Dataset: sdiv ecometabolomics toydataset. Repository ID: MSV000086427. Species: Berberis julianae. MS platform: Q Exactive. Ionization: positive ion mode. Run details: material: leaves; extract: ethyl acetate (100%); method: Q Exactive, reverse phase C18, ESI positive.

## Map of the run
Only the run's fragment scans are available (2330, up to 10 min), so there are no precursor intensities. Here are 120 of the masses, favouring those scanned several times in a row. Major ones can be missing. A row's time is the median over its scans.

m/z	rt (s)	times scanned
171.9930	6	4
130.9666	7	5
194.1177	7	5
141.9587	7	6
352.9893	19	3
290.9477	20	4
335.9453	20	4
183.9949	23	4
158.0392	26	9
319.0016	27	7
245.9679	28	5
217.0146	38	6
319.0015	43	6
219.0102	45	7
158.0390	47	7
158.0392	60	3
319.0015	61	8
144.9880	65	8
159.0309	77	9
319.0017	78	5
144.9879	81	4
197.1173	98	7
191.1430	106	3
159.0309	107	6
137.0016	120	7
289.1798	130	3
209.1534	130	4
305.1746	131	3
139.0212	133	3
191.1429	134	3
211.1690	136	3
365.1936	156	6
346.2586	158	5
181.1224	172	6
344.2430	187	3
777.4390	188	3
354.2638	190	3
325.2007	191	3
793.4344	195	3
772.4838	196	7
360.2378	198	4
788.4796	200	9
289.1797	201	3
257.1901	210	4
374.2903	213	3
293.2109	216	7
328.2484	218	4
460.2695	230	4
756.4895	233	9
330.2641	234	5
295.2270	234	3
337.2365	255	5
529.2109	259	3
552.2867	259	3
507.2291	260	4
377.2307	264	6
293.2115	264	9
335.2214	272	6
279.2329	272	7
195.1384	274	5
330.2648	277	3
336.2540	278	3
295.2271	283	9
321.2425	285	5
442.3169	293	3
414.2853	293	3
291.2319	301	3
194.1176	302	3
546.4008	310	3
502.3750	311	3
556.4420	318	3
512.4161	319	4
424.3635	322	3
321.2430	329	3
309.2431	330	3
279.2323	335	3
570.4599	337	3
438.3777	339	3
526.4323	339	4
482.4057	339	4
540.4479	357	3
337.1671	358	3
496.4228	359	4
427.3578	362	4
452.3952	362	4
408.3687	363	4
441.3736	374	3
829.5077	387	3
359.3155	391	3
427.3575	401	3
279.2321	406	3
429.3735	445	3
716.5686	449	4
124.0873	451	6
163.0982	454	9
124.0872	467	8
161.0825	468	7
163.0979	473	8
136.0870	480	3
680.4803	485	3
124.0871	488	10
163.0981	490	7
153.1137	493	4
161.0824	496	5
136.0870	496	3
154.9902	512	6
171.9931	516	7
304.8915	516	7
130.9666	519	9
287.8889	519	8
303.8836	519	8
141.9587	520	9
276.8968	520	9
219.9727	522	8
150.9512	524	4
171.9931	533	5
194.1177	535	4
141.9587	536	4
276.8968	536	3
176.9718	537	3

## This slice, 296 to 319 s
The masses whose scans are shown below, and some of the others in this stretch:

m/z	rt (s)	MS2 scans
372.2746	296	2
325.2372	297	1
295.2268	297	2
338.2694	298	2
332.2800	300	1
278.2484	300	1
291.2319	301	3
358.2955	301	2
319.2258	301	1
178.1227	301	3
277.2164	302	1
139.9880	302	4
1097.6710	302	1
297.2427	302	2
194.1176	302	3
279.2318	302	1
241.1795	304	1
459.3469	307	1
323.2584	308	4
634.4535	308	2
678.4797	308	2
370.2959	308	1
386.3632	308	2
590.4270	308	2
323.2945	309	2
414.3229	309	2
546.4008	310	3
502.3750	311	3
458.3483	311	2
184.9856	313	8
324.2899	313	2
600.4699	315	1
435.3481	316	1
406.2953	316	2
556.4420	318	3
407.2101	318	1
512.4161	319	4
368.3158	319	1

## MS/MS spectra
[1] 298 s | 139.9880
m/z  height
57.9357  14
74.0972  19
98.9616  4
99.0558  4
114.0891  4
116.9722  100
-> Likely inorganic or metal-containing ion. This scan alone may not settle the call. Confidence 0.76.

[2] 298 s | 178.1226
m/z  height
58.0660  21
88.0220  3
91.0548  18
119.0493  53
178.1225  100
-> Ion formula C11H16NO+; adduct and structure open. Confidence 1.00. Class: Benzene and substituted derivatives.
Possible structures for C11H16NO [M]+ (probability):
(3-formylphenyl)methyl-trimethylazanium, C[N+](C)(C)Cc1cccc(C=O)c1 (34%)
(2-formylphenyl)methyl-trimethylazanium, C[N+](C)(C)Cc1ccccc1C=O (27%)
trimethyl(phenacyl)azanium, C[N+](C)(C)CC(=O)c1ccccc1 (16%)
(4-formylphenyl)methyl-trimethylazanium, C[N+](C)(C)Cc1ccc(C=O)cc1 (4%)
none of these (19%)
Peak formulas, by exact mass:
58.0660 C3H8N+
91.0548 C7H7+ loss of C4H9NO
119.0493 C8H7O+ loss of C3H9N
178.1225 C11H16NO+ (precursor)

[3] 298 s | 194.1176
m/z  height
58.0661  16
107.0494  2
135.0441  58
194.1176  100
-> Ion C11H16NO2+, likely [M]+ of C11H16NO2; structure open. Confidence 0.88.
Possible structures for C11H16NO2 [M]+ (probability):
(4-carboxyphenyl)methyl-trimethylazanium, C[N+](C)(C)Cc1ccc(C(=O)O)cc1 (57%)
(3-carboxyphenyl)methyl-trimethylazanium, C[N+](C)(C)Cc1cccc(C(=O)O)c1 (6%)
none of these (37%)
Peak formulas, by exact mass:
58.0661 C3H8N+
135.0441 C8H7O2+ loss of C3H9N
194.1176 C11H16NO2+ (precursor)

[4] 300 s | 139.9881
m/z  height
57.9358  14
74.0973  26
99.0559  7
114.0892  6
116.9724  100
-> Likely inorganic or metal-containing ion. This scan alone may not settle the call. Confidence 0.75.

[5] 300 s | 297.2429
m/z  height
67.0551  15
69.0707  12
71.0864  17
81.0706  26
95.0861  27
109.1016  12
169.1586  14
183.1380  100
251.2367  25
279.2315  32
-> Ion formula C18H33O3+; adduct and structure open. Confidence 1.00.
Peak formulas, by exact mass:
67.0551 C5H7+
69.0707 C5H9+
71.0864 C5H11+
81.0706 C6H9+
95.0861 C7H11+
109.1016 C8H13+
169.1586 C11H21O+
183.1380 C11H19O2+
251.2367 C17H31O+ loss of CH2O2
279.2315 C18H31O2+ loss of H2O

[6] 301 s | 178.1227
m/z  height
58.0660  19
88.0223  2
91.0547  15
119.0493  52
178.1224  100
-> Ion formula C11H16NO+; adduct and structure open. Confidence 1.00. Class: Benzene and substituted derivatives.
Possible structures for C11H16NO [M]+ (probability):
(3-formylphenyl)methyl-trimethylazanium, C[N+](C)(C)Cc1cccc(C=O)c1 (34%)
(2-formylphenyl)methyl-trimethylazanium, C[N+](C)(C)Cc1ccccc1C=O (27%)
trimethyl(phenacyl)azanium, C[N+](C)(C)CC(=O)c1ccccc1 (16%)
(4-formylphenyl)methyl-trimethylazanium, C[N+](C)(C)Cc1ccc(C=O)cc1 (4%)
none of these (19%)
Peak formulas, by exact mass:
58.0660 C3H8N+
91.0547 C7H7+ loss of C4H9NO
119.0493 C8H7O+ loss of C3H9N
178.1224 C11H16NO+ (precursor)

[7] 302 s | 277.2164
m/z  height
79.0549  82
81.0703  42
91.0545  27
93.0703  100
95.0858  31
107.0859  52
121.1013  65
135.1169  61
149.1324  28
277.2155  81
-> Ion formula C18H29O2+; adduct and structure open. Confidence 1.00. Class: Fatty Acyls.
Peak formulas, by exact mass:
79.0549 C6H7+
81.0703 C6H9+
91.0545 C7H7+
93.0703 C7H9+
95.0858 C7H11+
107.0859 C8H11+
121.1013 C9H13+
135.1169 C10H15+
149.1324 C11H17+
277.2155 C18H29O2+ (precursor)

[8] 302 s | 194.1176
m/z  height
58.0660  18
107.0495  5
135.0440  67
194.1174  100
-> Ion C11H16NO2+, likely [M]+ of C11H16NO2; structure open. Confidence 0.88.
Possible structures for C11H16NO2 [M]+ (probability):
(4-carboxyphenyl)methyl-trimethylazanium, C[N+](C)(C)Cc1ccc(C(=O)O)cc1 (57%)
(3-carboxyphenyl)methyl-trimethylazanium, C[N+](C)(C)Cc1cccc(C(=O)O)c1 (6%)
none of these (37%)
Peak formulas, by exact mass:
58.0660 C3H8N+
107.0495 C7H7O+ loss of C4H9NO
135.0440 C8H7O2+ loss of C3H9N
194.1174 C11H16NO2+ (precursor)

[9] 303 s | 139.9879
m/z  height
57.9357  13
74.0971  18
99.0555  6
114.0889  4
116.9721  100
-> Likely inorganic or metal-containing ion. This scan alone may not settle the call. Confidence 0.73.

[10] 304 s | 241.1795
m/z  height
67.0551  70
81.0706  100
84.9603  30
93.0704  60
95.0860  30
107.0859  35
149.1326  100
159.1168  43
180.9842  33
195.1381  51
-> A weak lead: FA 12:2;O ethyl ester, C14H24O3, [M+H]+. Confidence 0.56.
Peak formulas, by exact mass:
67.0551 C5H7+
81.0706 C6H9+
93.0704 C7H9+
95.0860 C7H11+
107.0859 C8H11+
149.1326 C11H17+ loss of C3H8O3
159.1168 C12H15+
195.1381 C12H19O2+ loss of C2H6O

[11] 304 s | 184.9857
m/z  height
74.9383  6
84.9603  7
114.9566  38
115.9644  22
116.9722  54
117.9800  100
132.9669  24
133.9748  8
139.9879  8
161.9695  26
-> Likely inorganic or metal-containing ion. Confidence 0.80.

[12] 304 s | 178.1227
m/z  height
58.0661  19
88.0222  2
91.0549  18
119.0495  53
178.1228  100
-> Ion formula C11H16NO+; adduct and structure open. Confidence 1.00. Class: Benzene and substituted derivatives.
Possible structures for C11H16NO [M]+ (probability):
(3-formylphenyl)methyl-trimethylazanium, C[N+](C)(C)Cc1cccc(C=O)c1 (34%)
(2-formylphenyl)methyl-trimethylazanium, C[N+](C)(C)Cc1ccccc1C=O (27%)
trimethyl(phenacyl)azanium, C[N+](C)(C)CC(=O)c1ccccc1 (16%)
(4-formylphenyl)methyl-trimethylazanium, C[N+](C)(C)Cc1ccc(C=O)cc1 (4%)
none of these (19%)
Peak formulas, by exact mass:
58.0661 C3H8N+
91.0549 C7H7+ loss of C4H9NO
119.0495 C8H7O+ loss of C3H9N
178.1228 C11H16NO+ (precursor)

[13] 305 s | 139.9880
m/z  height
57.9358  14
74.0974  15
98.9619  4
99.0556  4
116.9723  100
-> Likely inorganic or metal-containing ion. This scan alone may not settle the call. Confidence 0.74.

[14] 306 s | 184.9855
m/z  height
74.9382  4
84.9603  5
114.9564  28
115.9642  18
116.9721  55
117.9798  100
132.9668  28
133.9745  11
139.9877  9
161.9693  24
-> Likely inorganic or metal-containing ion. Confidence 0.80.

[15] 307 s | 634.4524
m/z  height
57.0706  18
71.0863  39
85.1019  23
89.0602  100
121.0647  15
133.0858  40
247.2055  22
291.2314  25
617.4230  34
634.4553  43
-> Level 2: Nonoxynol-9 | C33H60O10 | [M+NH4]+ | CCCCCCCCCc1ccc(OCCOCCOCCOCCOCCOCCOCCOCCOCCO)cc1.
Peak formulas, by exact mass:
57.0706 C4H9+ from *CCCC
71.0863 C5H11+ from *CCCCC
85.1019 C6H13+ from *CCCCCC
89.0602 C4H9O2+ from *CCOCCO
121.0647 C8H9O+
133.0858 C6H13O3+ from *CCOCCOCCO
247.2055 C17H27O+ from *CCOc1ccc(CCCCCCCCC)cc1
291.2314 C19H31O2+ from *CCOCCOc1ccc(CCCCCCCCC)cc1
634.4553 C33H64NO10+ (precursor)

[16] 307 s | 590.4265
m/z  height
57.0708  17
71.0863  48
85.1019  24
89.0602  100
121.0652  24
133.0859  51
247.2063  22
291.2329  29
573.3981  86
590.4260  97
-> [M+NH4]+ of C31H56O9; a weak lead is CCCCCCCCCc1ccc(OCCOCCOCCOCCOCCOCCOCCOCCO)cc1 or something close to it. Confidence 0.52. Class: Phenol ethers.
Possible structures for C31H56O9 [M+NH4]+ (probability):
CCCCCCCCCc1ccc(OCCOCCOCCOCCOCCOCCOCCOCCO)cc1 (42%)
CCCCCCC(C)(C)c1ccc(OCCOCCOCCOCCOCCOCCOCCOCCO)cc1 (7%)
CCC(C)CCC(CC)c1ccc(OCCOCCOCCOCCOCCOCCOCCOCCO)cc1 (3%)
none of these (48%)
Peak formulas, by exact mass:
57.0708 C4H9+
71.0863 C5H11+
85.1019 C6H13+
121.0652 C8H9O+
247.2063 C17H27O+
291.2329 C19H31O2+
590.4260 C31H60NO9+ (precursor)

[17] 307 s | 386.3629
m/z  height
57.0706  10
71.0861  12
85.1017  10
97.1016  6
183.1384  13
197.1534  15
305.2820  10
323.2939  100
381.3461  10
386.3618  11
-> Ion formula C23H48NO3+; adduct and structure open. Confidence 0.99.
Peak formulas, by exact mass:
57.0706 C4H9+
71.0861 C5H11+
85.1017 C6H13+
97.1016 C7H13+
183.1384 C11H19O2+
197.1534 C12H21O2+
323.2939 C21H39O2+
386.3618 C23H48NO3+ (precursor)

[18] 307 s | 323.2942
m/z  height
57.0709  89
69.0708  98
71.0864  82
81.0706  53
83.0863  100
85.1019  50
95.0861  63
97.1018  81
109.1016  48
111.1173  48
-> Ion formula C21H39O2+; adduct and structure open. Confidence 1.00. Class: Fatty Acyls.
Peak formulas, by exact mass:
57.0709 C4H9+
69.0708 C5H9+
71.0864 C5H11+
81.0706 C6H9+
83.0863 C6H11+
85.1019 C6H13+
95.0861 C7H11+
97.1018 C7H13+
109.1016 C8H13+
111.1173 C8H15+

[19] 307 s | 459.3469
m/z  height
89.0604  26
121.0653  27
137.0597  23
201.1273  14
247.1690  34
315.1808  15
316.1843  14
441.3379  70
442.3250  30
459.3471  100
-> Ion formula probably C29H47O4+. Confidence 0.75.
Peak formulas, by exact mass:
121.0653 C8H9O+
137.0597 C8H9O2+
201.1273 C14H17O+
247.1690 C16H23O2+
441.3379 C29H45O3+ loss of H2O
459.3471 C29H47O4+ (precursor)

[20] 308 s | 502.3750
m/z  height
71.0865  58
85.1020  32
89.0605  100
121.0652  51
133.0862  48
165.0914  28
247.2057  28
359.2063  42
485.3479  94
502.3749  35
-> Ion C27H52NO7+, likely [M+NH4]+ of C27H48O7; structure open. Confidence 0.97.
Possible structures for C27H48O7 [M+NH4]+ (probability):
CCCCCCC(C)(C)c1ccc(OCCOCCOCCOCCOCCOCCO)cc1 (21%)
CCCCCCCCCc1ccc(OCCOCCOCCOCCOCCOCCO)cc1 (14%)
none of these (65%)
Peak formulas, by exact mass:
71.0865 C5H11+
85.1020 C6H13+
121.0652 C8H9O+
165.0914 C10H13O2+
247.2057 C17H27O+
359.2063 C18H31O7+
485.3479 C27H49O7+ loss of NH3
502.3749 C27H52NO7+ (precursor)

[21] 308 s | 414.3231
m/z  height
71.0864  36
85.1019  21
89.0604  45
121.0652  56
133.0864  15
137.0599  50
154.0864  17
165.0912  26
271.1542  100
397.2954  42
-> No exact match. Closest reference: MG 18:3 ([M+NH4]+ 370.2952), shifted by +44.0262 (+C2H4O). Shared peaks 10, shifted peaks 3. Ion C23H44NO5+, neutral C23H40O5. Treat the relationship as a lead only.
Peak formulas, by exact mass:
71.0864 C5H11+
85.1019 C6H13+
121.0652 C8H9O+
165.0912 C10H13O2+
271.1542 C14H23O5+

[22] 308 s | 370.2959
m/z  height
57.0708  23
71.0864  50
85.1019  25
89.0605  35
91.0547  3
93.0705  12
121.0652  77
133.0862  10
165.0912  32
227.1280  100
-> Ion C21H40NO4+, likely [M+NH4]+ of C21H36O4; structure open. Confidence 0.97. Class: Phenol ethers.
Peak formulas, by exact mass:
57.0708 C4H9+
71.0864 C5H11+
85.1019 C6H13+
93.0705 C7H9+
121.0652 C8H9O+
165.0912 C10H13O2+
227.1280 C12H19O4+

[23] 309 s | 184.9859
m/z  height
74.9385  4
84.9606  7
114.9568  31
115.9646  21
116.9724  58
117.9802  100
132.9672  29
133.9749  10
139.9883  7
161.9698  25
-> Likely inorganic or metal-containing ion. Confidence 0.80.

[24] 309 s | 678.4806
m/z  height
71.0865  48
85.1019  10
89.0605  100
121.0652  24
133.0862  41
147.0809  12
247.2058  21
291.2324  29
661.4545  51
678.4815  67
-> Ion C35H68NO11+, likely [M+NH4]+ of C35H64O11; structure open. Confidence 0.96. Class: Phenol ethers.
Possible structures for C35H64O11 [M+NH4]+ (probability):
CCCCCCCCCc1ccc(OCCOCCOCCOCCOCCOCCOCCOCCOCCOCCO)cc1 (29%)
CCCCCCC(C)(C)c1ccc(OCCOCCOCCOCCOCCOCCOCCOCCOCCOCCO)cc1 (14%)
CC(C)C(C)CC(C)(C)c1ccc(OCCOCCOCCOCCOCCOCCOCCOCCOCCOCCO)cc1 (6%)
CC(C)CCCCCCc1ccc(OCCOCCOCCOCCOCCOCCOCCOCCOCCOCCO)cc1 (3%)
none of these (48%)
Peak formulas, by exact mass:
71.0865 C5H11+
85.1019 C6H13+
89.0605 C4H9O2+
121.0652 C8H9O+
133.0862 C6H13O3+
147.0809 C10H11O+
247.2058 C17H27O+
291.2324 C19H31O2+
661.4545 C35H65O11+ loss of NH3
678.4815 C35H68NO11+ (precursor)

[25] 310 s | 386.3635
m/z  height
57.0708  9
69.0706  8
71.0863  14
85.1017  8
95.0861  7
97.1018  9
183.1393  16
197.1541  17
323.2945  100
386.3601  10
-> Ion formula C23H48NO3+; adduct and structure open. Confidence 0.99.
Peak formulas, by exact mass:
57.0708 C4H9+
69.0706 C5H9+
71.0863 C5H11+
85.1017 C6H13+
95.0861 C7H11+
97.1018 C7H13+
183.1393 C11H19O2+
197.1541 C12H21O2+
323.2945 C21H39O2+
386.3601 C23H48NO3+ (precursor)

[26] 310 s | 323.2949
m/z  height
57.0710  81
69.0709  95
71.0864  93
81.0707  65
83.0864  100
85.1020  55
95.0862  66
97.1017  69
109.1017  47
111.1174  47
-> Ion formula C21H39O2+; adduct and structure open. Confidence 1.00. Class: Fatty Acyls.
Peak formulas, by exact mass:
57.0710 C4H9+
69.0709 C5H9+
71.0864 C5H11+
81.0707 C6H9+
83.0864 C6H11+
85.1020 C6H13+
95.0862 C7H11+
97.1017 C7H13+
109.1017 C8H13+
111.1174 C8H15+

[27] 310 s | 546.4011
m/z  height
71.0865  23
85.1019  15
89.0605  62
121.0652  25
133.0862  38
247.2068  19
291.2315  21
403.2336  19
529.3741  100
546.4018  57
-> [M+NH4]+ of C29H52O8; best candidate, uncertain: CCCCCCCCCc1ccc(OCCOCCOCCOCCOCCOCCOCCO)cc1. Confidence 0.55.
Possible structures for C29H52O8 [M+NH4]+ (probability):
CCCCCCCCCc1ccc(OCCOCCOCCOCCOCCOCCOCCO)cc1 (55%)
CCCCCCC(C)(C)c1ccc(OCCOCCOCCOCCOCCOCCOCCO)cc1 (9%)
CCC(C)CCC(CC)c1ccc(OCCOCCOCCOCCOCCOCCOCCO)cc1 (4%)
none of these (32%)
Peak formulas, by exact mass:
71.0865 C5H11+
85.1019 C6H13+
121.0652 C8H9O+
247.2068 C17H27O+
291.2315 C19H31O2+
403.2336 C20H35O8+
529.3741 C29H53O8+ loss of NH3
546.4018 C29H56NO8+ (precursor)

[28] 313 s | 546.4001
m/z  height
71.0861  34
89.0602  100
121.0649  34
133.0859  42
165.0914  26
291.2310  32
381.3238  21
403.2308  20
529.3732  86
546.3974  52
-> The ion is best explained as C29H56NO8+.
Peak formulas, by exact mass:
71.0861 C5H11+
121.0649 C8H9O+
165.0914 C10H13O2+
529.3732 C29H53O8+ loss of NH3
546.3974 C29H56NO8+ (precursor)

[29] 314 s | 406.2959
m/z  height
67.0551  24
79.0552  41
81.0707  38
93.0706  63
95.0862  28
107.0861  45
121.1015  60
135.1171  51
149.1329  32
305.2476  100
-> Ion formula C24H40NO4+; adduct and structure open. Confidence 0.91.
Peak formulas, by exact mass:
67.0551 C5H7+
79.0552 C6H7+
81.0707 C6H9+
93.0706 C7H9+
95.0862 C7H11+
107.0861 C8H11+
121.1015 C9H13+
135.1171 C10H15+
149.1329 C11H17+
305.2476 C20H33O2+

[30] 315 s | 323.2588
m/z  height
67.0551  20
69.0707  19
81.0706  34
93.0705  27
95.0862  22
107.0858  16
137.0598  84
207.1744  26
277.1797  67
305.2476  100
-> Ion formula C20H35O3+; adduct and structure open. Confidence 0.99.
Peak formulas, by exact mass:
67.0551 C5H7+
69.0707 C5H9+
81.0706 C6H9+
93.0705 C7H9+
95.0862 C7H11+
107.0858 C8H11+
137.0598 C8H9O2+
207.1744 C14H23O+
305.2476 C20H33O2+ loss of H2O

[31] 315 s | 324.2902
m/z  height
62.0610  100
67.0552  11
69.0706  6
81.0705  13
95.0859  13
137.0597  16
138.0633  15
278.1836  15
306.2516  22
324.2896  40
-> Lipid: NAE 18:2 (C20H37NO2, [M+H]+).
Peak formulas, by exact mass:
62.0610 C2H8NO+
67.0552 C5H7+
69.0706 C5H9+
81.0705 C6H9+
95.0859 C7H11+
137.0597 C8H9O2+
324.2896 C20H38NO2+ (precursor)

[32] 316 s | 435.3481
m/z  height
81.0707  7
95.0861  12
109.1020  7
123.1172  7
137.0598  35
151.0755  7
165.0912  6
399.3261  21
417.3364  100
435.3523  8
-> Ion formula C27H47O4+; adduct and structure open. Confidence 0.96.
Peak formulas, by exact mass:
81.0707 C6H9+
95.0861 C7H11+
109.1020 C8H13+
123.1172 C9H15+
137.0598 C8H9O2+
151.0755 C9H11O2+
165.0912 C10H13O2+
399.3261 C27H43O2+ loss of 2 H2O
417.3364 C27H45O3+ loss of H2O
435.3523 C27H47O4+ (precursor)

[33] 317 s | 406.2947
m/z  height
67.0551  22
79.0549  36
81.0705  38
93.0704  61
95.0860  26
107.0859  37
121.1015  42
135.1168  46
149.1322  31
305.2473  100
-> Ion formula C24H40NO4+; adduct and structure open. Confidence 0.91.
Peak formulas, by exact mass:
67.0551 C5H7+
79.0549 C6H7+
81.0705 C6H9+
93.0704 C7H9+
95.0860 C7H11+
107.0859 C8H11+
121.1015 C9H13+
135.1168 C10H15+
149.1322 C11H17+
305.2473 C20H33O2+

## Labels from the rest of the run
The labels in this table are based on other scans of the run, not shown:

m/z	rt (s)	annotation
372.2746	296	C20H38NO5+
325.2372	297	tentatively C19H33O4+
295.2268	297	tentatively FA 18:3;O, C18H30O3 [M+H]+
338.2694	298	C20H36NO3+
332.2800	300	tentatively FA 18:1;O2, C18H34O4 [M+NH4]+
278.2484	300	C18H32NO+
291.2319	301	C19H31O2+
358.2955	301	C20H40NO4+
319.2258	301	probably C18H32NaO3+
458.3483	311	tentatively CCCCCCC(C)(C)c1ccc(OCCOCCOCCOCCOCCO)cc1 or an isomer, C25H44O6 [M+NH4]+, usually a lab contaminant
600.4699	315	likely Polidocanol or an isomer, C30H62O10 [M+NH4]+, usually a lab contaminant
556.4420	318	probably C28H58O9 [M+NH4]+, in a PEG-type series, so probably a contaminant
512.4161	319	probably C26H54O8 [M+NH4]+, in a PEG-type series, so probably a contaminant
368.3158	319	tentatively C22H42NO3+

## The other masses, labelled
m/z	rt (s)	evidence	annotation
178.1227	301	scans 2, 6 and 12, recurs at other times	C11H16NO+ (perhaps background, or a peak's tail)
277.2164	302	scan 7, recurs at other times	C18H29O2+ (perhaps background, or a peak's tail)
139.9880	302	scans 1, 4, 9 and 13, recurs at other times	probably an inorganic or metal-containing ion (perhaps background, or a peak's tail)
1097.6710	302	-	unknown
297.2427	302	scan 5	C18H33O3+
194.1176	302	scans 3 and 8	probably C11H16NO2 [M]+
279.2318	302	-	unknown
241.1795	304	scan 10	tentatively FA 12:2;O ethyl ester, C14H24O3 [M+H]+
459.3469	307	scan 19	tentatively C29H47O4+
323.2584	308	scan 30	C20H35O3+
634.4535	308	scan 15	putatively Nonoxynol-9, C33H60O10 [M+NH4]+, usually a lab contaminant
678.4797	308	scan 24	probably C35H64O11 [M+NH4]+, in a PEG-type series, so probably a contaminant
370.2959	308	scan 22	probably C21H36O4 [M+NH4]+, in a PEG-type series, so probably a contaminant
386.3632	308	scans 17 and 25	C23H48NO3+
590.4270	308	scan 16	tentatively CCCCCCCCCc1ccc(OCCOCCOCCOCCOCCOCCOCCOCCO)cc1 or an isomer, C31H56O9 [M+NH4]+, usually a lab contaminant
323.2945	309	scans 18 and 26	C21H39O2+
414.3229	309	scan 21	probably C23H40O5 [M+NH4]+, in a PEG-type series, so probably a contaminant
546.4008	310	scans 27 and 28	tentatively CCCCCCCCCc1ccc(OCCOCCOCCOCCOCCOCCOCCO)cc1, C29H52O8 [M+NH4]+, usually a lab contaminant
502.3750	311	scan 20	probably C27H48O7 [M+NH4]+, in a PEG-type series, so probably a contaminant
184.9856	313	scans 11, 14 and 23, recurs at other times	probably an inorganic or metal-containing ion (perhaps background, or a peak's tail)
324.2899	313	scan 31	NAE 18:2, C20H37NO2 [M+H]+
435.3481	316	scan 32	C27H47O4+
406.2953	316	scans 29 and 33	C24H40NO4+
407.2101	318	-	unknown